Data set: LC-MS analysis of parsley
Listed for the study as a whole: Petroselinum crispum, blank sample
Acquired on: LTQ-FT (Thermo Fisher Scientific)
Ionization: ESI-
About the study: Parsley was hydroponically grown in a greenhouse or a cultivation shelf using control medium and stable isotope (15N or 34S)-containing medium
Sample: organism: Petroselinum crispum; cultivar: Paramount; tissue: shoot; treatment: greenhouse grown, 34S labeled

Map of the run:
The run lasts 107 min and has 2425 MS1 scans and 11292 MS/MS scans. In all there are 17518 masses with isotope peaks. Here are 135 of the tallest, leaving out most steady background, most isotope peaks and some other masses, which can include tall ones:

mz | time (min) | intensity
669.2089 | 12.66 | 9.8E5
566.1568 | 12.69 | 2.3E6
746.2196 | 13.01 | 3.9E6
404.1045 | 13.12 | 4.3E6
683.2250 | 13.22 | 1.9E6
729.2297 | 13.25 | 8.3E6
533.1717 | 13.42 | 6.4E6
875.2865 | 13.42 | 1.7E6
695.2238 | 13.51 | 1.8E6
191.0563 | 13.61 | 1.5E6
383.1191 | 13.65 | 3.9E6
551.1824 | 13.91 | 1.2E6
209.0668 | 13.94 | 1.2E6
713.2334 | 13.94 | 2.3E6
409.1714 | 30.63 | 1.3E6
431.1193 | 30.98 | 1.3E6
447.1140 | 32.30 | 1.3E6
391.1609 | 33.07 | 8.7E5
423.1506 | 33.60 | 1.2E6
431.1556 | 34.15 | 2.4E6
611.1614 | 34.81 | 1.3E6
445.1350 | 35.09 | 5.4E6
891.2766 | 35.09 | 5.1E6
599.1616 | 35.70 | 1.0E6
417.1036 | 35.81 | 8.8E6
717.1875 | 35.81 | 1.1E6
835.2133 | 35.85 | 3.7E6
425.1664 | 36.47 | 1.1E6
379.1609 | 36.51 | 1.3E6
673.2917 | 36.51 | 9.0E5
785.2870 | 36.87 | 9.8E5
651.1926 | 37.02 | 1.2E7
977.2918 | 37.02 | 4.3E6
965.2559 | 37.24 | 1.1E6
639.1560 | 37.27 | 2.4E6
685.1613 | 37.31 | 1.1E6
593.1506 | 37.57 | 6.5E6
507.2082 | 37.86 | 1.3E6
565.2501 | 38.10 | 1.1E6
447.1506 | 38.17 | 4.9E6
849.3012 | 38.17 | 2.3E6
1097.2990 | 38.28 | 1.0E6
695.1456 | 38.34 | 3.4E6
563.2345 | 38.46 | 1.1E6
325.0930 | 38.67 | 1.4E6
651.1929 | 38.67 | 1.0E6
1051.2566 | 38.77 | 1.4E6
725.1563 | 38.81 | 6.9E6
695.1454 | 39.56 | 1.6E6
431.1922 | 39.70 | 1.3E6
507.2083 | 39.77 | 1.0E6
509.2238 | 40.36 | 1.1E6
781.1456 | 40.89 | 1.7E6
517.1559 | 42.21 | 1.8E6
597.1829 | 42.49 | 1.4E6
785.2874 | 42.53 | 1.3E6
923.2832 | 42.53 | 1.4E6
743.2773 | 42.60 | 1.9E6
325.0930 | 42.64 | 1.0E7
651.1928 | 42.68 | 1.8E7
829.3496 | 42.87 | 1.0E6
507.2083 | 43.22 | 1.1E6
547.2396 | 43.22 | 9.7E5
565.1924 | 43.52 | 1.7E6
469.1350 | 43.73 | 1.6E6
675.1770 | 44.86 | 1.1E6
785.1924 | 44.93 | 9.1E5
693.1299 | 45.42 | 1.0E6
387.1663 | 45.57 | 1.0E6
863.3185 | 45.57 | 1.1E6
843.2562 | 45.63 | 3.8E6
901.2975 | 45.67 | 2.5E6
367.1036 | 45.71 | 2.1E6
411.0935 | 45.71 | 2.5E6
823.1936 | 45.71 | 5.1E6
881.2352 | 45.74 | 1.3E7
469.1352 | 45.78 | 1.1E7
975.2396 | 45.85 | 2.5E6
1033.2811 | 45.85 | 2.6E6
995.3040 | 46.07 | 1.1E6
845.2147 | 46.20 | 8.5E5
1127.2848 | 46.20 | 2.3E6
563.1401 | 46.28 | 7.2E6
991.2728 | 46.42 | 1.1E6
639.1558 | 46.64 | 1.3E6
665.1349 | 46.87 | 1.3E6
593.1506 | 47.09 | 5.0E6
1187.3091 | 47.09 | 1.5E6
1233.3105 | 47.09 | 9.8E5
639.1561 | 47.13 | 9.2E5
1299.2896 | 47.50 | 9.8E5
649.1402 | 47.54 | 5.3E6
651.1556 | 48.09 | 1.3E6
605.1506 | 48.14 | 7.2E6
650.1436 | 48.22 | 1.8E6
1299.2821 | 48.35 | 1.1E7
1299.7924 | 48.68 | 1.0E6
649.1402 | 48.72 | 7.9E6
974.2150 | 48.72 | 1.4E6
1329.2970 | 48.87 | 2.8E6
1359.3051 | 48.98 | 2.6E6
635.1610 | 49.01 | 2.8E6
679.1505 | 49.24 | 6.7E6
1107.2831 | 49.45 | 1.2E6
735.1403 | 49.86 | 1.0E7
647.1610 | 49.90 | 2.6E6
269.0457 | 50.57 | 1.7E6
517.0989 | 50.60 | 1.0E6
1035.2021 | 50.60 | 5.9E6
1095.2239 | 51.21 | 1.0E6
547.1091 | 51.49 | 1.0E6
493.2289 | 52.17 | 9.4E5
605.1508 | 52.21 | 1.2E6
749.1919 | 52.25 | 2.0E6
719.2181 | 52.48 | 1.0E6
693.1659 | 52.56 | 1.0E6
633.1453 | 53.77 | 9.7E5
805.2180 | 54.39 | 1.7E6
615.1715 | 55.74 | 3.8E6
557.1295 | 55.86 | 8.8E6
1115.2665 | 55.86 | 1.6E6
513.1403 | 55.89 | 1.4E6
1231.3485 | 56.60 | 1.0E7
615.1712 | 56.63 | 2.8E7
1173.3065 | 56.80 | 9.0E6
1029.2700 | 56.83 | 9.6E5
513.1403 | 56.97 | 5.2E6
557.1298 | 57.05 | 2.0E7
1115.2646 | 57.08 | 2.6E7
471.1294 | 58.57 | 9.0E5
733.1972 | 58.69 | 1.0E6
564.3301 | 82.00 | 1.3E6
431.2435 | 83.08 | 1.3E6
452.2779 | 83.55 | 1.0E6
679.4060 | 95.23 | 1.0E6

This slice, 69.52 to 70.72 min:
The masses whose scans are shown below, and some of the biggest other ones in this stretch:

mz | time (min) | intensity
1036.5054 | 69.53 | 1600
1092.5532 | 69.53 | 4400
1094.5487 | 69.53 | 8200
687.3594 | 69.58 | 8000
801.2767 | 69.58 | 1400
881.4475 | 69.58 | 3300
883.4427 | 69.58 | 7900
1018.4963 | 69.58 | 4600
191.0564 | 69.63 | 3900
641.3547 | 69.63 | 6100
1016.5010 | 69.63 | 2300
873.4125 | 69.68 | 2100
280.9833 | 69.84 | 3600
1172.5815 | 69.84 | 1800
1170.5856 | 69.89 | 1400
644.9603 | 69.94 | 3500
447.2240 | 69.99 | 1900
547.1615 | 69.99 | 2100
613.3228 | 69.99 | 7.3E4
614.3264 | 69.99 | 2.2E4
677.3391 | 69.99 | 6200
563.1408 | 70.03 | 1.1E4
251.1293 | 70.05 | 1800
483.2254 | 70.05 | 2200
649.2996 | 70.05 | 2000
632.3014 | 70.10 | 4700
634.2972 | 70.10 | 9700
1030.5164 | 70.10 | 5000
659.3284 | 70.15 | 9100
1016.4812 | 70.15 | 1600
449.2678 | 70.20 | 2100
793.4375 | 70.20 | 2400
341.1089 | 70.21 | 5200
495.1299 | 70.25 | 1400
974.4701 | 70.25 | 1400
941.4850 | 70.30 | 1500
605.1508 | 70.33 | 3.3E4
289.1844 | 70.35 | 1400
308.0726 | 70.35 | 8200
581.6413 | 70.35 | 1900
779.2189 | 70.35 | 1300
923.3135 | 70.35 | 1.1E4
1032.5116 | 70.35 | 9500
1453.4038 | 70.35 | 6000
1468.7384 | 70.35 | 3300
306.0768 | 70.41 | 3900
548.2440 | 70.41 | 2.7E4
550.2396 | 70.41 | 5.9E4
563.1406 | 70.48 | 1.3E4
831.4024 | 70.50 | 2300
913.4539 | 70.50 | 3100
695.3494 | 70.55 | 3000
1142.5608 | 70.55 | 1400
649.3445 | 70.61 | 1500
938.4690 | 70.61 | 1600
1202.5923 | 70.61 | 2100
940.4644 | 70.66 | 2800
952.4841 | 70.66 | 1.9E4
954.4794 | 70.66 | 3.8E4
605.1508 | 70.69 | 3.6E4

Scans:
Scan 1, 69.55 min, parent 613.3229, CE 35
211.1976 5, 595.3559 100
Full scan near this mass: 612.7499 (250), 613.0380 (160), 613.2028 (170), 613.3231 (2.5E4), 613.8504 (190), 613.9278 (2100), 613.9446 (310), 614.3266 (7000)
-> Ion formula C31H49O12-; adduct and structure open. A better scan would help confirm this. Much of the strong signal is not assigned to this ion.

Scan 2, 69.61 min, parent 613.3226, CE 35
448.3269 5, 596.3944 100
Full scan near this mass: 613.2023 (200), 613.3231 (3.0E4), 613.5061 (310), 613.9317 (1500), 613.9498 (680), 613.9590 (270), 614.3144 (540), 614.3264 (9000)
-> Ion formula C31H49O12-; adduct and structure open. A better scan would help confirm this. Much of the strong signal is not assigned to this ion.

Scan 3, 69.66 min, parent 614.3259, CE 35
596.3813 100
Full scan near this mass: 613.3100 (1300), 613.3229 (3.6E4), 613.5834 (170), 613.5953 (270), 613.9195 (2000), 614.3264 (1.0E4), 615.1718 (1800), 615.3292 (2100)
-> Ion formula C31H49O12-; adduct and structure open. What was isolated is the M+1 isotope of that ion.

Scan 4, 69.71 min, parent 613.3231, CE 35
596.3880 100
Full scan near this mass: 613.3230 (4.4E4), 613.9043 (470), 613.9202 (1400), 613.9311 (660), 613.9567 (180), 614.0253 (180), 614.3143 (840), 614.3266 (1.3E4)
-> Ion formula C31H49O12-; adduct and structure open. A better scan would help confirm this. Much of the strong signal is not assigned to this ion.

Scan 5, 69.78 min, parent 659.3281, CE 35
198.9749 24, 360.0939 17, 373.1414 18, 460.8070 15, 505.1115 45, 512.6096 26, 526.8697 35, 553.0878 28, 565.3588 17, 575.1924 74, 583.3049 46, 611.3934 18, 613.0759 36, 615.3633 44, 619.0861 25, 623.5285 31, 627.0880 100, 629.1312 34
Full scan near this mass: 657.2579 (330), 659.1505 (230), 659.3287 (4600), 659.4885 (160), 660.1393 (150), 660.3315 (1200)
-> Best ion formula, uncertain: C32H51O14-. Another ion of the same compound would help confirm this. Much of the strong signal is not assigned to this ion.

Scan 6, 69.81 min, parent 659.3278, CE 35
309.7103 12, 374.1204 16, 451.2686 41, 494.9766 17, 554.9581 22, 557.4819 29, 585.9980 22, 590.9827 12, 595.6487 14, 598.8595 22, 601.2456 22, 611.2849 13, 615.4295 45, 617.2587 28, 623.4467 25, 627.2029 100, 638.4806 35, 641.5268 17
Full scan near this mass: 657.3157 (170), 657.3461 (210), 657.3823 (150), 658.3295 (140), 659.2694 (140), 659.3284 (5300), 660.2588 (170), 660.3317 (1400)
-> Best ion formula, uncertain: C32H51O14-. Much of the strong signal is not assigned to this ion.

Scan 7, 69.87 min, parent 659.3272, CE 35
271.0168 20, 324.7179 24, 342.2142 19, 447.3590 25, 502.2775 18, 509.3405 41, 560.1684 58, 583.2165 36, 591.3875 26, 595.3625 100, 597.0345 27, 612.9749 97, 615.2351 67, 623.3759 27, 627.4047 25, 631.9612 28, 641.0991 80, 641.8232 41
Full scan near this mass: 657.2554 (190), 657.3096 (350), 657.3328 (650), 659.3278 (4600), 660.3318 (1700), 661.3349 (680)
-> Ion formula C32H51O14-; adduct and structure open. Another ion of the same compound would help confirm this. Much of the strong signal is not assigned to this ion.

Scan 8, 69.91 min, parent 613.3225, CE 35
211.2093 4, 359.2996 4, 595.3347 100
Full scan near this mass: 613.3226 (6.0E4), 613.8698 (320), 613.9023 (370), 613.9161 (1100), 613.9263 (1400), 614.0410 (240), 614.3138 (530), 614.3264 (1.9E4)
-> Ion formula C31H49O12-; adduct and structure open. A better scan would help confirm this. Much of the strong signal is not assigned to this ion.

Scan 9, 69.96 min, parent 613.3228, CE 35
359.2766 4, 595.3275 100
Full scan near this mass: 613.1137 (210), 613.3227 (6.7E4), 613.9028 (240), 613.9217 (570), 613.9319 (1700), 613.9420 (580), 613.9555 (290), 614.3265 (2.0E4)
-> Ion formula C31H49O12-; adduct and structure open. A better scan would help confirm this. Much of the strong signal is not assigned to this ion.

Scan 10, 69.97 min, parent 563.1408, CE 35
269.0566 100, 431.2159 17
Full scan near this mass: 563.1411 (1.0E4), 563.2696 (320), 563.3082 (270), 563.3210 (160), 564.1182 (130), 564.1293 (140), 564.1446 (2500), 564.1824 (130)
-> Ion formula C26H27O14-; adduct and structure open. A better scan would help confirm this. Much of the strong signal is not assigned to this ion.

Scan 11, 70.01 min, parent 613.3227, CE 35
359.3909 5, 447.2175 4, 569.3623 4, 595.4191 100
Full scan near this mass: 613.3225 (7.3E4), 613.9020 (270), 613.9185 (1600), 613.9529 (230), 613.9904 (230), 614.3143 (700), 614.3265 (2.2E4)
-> Ion formula C31H49O12-; adduct and structure open. A better scan would help confirm this. Much of the strong signal is not assigned to this ion.

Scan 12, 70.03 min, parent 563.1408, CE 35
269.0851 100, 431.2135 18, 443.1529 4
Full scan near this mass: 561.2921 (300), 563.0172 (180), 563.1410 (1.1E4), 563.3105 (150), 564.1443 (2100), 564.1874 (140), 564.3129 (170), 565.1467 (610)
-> Ion formula C26H27O14-; adduct and structure open. A better scan would help confirm this. Much of the strong signal is not assigned to this ion.

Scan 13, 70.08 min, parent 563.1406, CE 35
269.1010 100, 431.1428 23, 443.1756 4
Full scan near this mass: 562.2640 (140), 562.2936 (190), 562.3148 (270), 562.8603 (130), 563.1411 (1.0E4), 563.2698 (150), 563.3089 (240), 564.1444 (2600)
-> Ion formula C26H27O14-; adduct and structure open. A better scan would help confirm this.

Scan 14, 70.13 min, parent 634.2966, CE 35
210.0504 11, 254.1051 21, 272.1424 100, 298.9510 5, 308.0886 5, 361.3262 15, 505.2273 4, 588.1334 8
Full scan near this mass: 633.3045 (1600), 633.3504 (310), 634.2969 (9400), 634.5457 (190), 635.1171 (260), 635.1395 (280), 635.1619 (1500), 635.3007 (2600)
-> No confident formula. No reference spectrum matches.

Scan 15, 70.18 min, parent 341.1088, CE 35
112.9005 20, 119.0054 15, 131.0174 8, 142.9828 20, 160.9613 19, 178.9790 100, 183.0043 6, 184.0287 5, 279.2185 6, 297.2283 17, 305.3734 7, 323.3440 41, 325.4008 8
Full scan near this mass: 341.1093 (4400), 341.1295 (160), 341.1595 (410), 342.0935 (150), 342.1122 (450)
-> Best ion formula, uncertain: C12H21O11-. Much of the strong signal is not assigned to this ion.

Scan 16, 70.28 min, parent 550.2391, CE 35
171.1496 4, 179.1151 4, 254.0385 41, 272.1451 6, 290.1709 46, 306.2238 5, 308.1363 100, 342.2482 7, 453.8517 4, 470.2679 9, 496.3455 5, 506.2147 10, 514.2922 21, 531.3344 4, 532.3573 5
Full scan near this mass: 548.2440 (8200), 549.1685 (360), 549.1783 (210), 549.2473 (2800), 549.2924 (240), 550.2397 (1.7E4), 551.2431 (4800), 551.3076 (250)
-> No confident formula. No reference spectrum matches.

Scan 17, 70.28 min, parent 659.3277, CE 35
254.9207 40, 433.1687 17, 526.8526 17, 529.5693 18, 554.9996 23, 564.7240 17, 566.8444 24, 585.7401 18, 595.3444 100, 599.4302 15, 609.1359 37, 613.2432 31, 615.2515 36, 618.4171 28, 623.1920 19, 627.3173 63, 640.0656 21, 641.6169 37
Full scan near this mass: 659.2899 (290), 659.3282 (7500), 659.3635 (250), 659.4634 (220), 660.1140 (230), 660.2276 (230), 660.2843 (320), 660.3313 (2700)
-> Best ion formula, uncertain: C32H51O14-. Much of the strong signal is not assigned to this ion.

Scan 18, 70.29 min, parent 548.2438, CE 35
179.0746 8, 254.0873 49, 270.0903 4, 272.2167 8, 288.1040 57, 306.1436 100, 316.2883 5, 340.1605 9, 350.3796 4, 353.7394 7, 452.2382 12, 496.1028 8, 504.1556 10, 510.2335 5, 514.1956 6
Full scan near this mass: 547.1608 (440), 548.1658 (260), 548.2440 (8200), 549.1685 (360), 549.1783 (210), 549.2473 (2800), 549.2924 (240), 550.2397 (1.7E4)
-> Candidate ion formulas, none certain: C27H38N3O7S- 0.10. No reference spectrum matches.

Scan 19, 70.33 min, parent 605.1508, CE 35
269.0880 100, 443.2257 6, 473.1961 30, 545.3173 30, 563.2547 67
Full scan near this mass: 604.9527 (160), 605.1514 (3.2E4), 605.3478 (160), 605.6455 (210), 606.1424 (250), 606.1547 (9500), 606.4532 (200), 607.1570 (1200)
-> Best ion formula, uncertain: C28H29O15-. A better scan would help confirm this. Much of the strong signal is not assigned to this ion.

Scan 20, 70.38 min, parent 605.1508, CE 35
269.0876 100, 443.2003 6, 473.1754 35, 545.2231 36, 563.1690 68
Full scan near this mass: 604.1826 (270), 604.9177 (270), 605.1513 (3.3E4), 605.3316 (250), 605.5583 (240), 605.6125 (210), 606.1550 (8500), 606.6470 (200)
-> Best ion formula, uncertain: C28H29O15-. A better scan would help confirm this. Much of the strong signal is not assigned to this ion.

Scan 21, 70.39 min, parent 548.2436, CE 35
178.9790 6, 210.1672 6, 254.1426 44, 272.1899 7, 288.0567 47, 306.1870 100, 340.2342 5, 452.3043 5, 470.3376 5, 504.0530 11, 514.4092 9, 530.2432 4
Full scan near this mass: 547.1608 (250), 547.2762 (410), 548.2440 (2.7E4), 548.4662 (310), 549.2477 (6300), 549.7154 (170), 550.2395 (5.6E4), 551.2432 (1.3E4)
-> Candidate ion formulas, none certain: C27H38N3O7S- 0.11. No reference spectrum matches.

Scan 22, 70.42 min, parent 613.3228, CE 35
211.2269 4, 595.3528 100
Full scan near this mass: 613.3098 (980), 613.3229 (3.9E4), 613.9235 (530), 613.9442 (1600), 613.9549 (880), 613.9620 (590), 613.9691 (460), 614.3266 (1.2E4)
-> Best ion formula, uncertain: C31H49O12-. A better scan would help confirm this. Much of the strong signal is not assigned to this ion.

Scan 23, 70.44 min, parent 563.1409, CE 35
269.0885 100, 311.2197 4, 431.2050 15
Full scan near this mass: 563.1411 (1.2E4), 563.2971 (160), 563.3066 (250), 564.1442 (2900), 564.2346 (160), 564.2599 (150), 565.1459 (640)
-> Best ion formula, uncertain: C26H27O14-. (p = 0.64).
Candidates for C25H26O12 [M+HCOO]-, with the chance of each: 6'-Malonyl-3-Glu Medicarpin (NMR), COc1ccc2c(c1)OC1c3ccc(OC4OC(COC(=O)CC(=O)O)C(O)C(O)C4O)cc3OCC21 (0.30); none of these (0.70)

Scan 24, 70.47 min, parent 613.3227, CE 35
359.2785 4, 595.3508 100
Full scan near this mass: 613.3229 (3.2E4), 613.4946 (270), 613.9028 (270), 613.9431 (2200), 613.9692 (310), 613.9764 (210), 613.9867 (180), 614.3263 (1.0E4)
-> Best ion formula, uncertain: C31H49O12-. A better scan would help confirm this. Much of the strong signal is not assigned to this ion.

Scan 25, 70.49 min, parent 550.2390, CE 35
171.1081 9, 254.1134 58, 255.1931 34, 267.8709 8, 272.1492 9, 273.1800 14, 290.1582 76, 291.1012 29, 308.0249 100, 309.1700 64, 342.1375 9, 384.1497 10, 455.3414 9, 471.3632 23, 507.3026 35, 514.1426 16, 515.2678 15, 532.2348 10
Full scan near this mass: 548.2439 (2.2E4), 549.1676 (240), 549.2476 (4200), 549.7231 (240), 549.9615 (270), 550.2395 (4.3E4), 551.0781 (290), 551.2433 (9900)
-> No confident formula. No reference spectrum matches.

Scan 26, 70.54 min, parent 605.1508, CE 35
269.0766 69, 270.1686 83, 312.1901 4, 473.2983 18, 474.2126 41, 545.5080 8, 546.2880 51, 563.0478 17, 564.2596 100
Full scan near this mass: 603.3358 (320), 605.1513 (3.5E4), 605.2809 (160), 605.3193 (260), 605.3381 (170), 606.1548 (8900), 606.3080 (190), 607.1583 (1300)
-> Best ion formula, uncertain: C28H29O15-. A better scan would help confirm this. Much of the strong signal is not assigned to this ion.

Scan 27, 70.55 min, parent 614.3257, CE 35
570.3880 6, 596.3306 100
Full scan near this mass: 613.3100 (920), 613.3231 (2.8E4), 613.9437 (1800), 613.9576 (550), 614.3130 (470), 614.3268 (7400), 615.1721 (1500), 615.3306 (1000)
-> Best ion formula, uncertain: C31H49O12-. What was isolated is the M+1 isotope of that ion.

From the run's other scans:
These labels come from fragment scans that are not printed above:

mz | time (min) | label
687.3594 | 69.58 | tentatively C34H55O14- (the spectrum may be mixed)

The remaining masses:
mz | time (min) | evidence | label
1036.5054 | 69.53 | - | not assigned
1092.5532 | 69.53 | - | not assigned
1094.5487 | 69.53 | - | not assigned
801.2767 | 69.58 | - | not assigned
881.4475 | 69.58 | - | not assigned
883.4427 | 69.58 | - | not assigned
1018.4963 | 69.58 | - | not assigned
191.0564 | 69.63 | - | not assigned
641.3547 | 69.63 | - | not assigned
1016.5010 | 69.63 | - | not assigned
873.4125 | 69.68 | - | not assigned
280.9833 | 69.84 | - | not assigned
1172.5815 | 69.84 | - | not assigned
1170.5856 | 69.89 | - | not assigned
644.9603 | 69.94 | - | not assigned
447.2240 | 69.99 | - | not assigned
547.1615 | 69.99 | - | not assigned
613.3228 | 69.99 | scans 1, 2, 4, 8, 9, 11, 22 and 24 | probably C31H49O12- (the spectrum may be mixed)
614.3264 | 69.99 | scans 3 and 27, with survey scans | probably an isotope peak of 613.3228
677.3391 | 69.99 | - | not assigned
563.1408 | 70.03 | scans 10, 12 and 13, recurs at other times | probably C26H27O14- (the spectrum may be mixed) (perhaps background, or a peak's tail)
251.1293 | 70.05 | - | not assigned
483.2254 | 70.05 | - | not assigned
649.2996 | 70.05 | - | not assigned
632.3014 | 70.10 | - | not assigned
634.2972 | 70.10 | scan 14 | not assigned
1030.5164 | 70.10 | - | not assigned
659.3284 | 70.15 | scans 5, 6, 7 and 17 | tentatively C32H51O14- (the spectrum may be mixed)
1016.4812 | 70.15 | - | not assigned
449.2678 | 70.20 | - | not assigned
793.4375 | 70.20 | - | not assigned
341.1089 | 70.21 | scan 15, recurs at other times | tentatively C12H21O11- (the spectrum may be mixed) (perhaps background, or a peak's tail)
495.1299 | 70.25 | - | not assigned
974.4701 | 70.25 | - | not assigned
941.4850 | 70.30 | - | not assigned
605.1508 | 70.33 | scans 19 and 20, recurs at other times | tentatively C28H29O15- (the spectrum may be mixed) (perhaps background, or a peak's tail)
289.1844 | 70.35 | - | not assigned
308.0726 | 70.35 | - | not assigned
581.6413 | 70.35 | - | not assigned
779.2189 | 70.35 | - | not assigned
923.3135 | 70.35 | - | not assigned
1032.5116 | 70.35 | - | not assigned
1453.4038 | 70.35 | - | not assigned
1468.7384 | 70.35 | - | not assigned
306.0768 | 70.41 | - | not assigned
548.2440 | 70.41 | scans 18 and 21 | not assigned
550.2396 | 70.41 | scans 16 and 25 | not assigned
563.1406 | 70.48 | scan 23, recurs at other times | tentatively C26H27O14- (perhaps background, or a peak's tail)
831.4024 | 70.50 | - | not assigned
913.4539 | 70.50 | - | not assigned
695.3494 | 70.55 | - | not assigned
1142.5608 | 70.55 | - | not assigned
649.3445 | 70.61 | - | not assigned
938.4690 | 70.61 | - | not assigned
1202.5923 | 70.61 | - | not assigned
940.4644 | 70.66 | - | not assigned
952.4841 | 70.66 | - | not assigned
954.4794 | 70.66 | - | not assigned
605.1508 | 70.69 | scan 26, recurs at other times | tentatively C28H29O15- (the spectrum may be mixed) (perhaps background, or a peak's tail)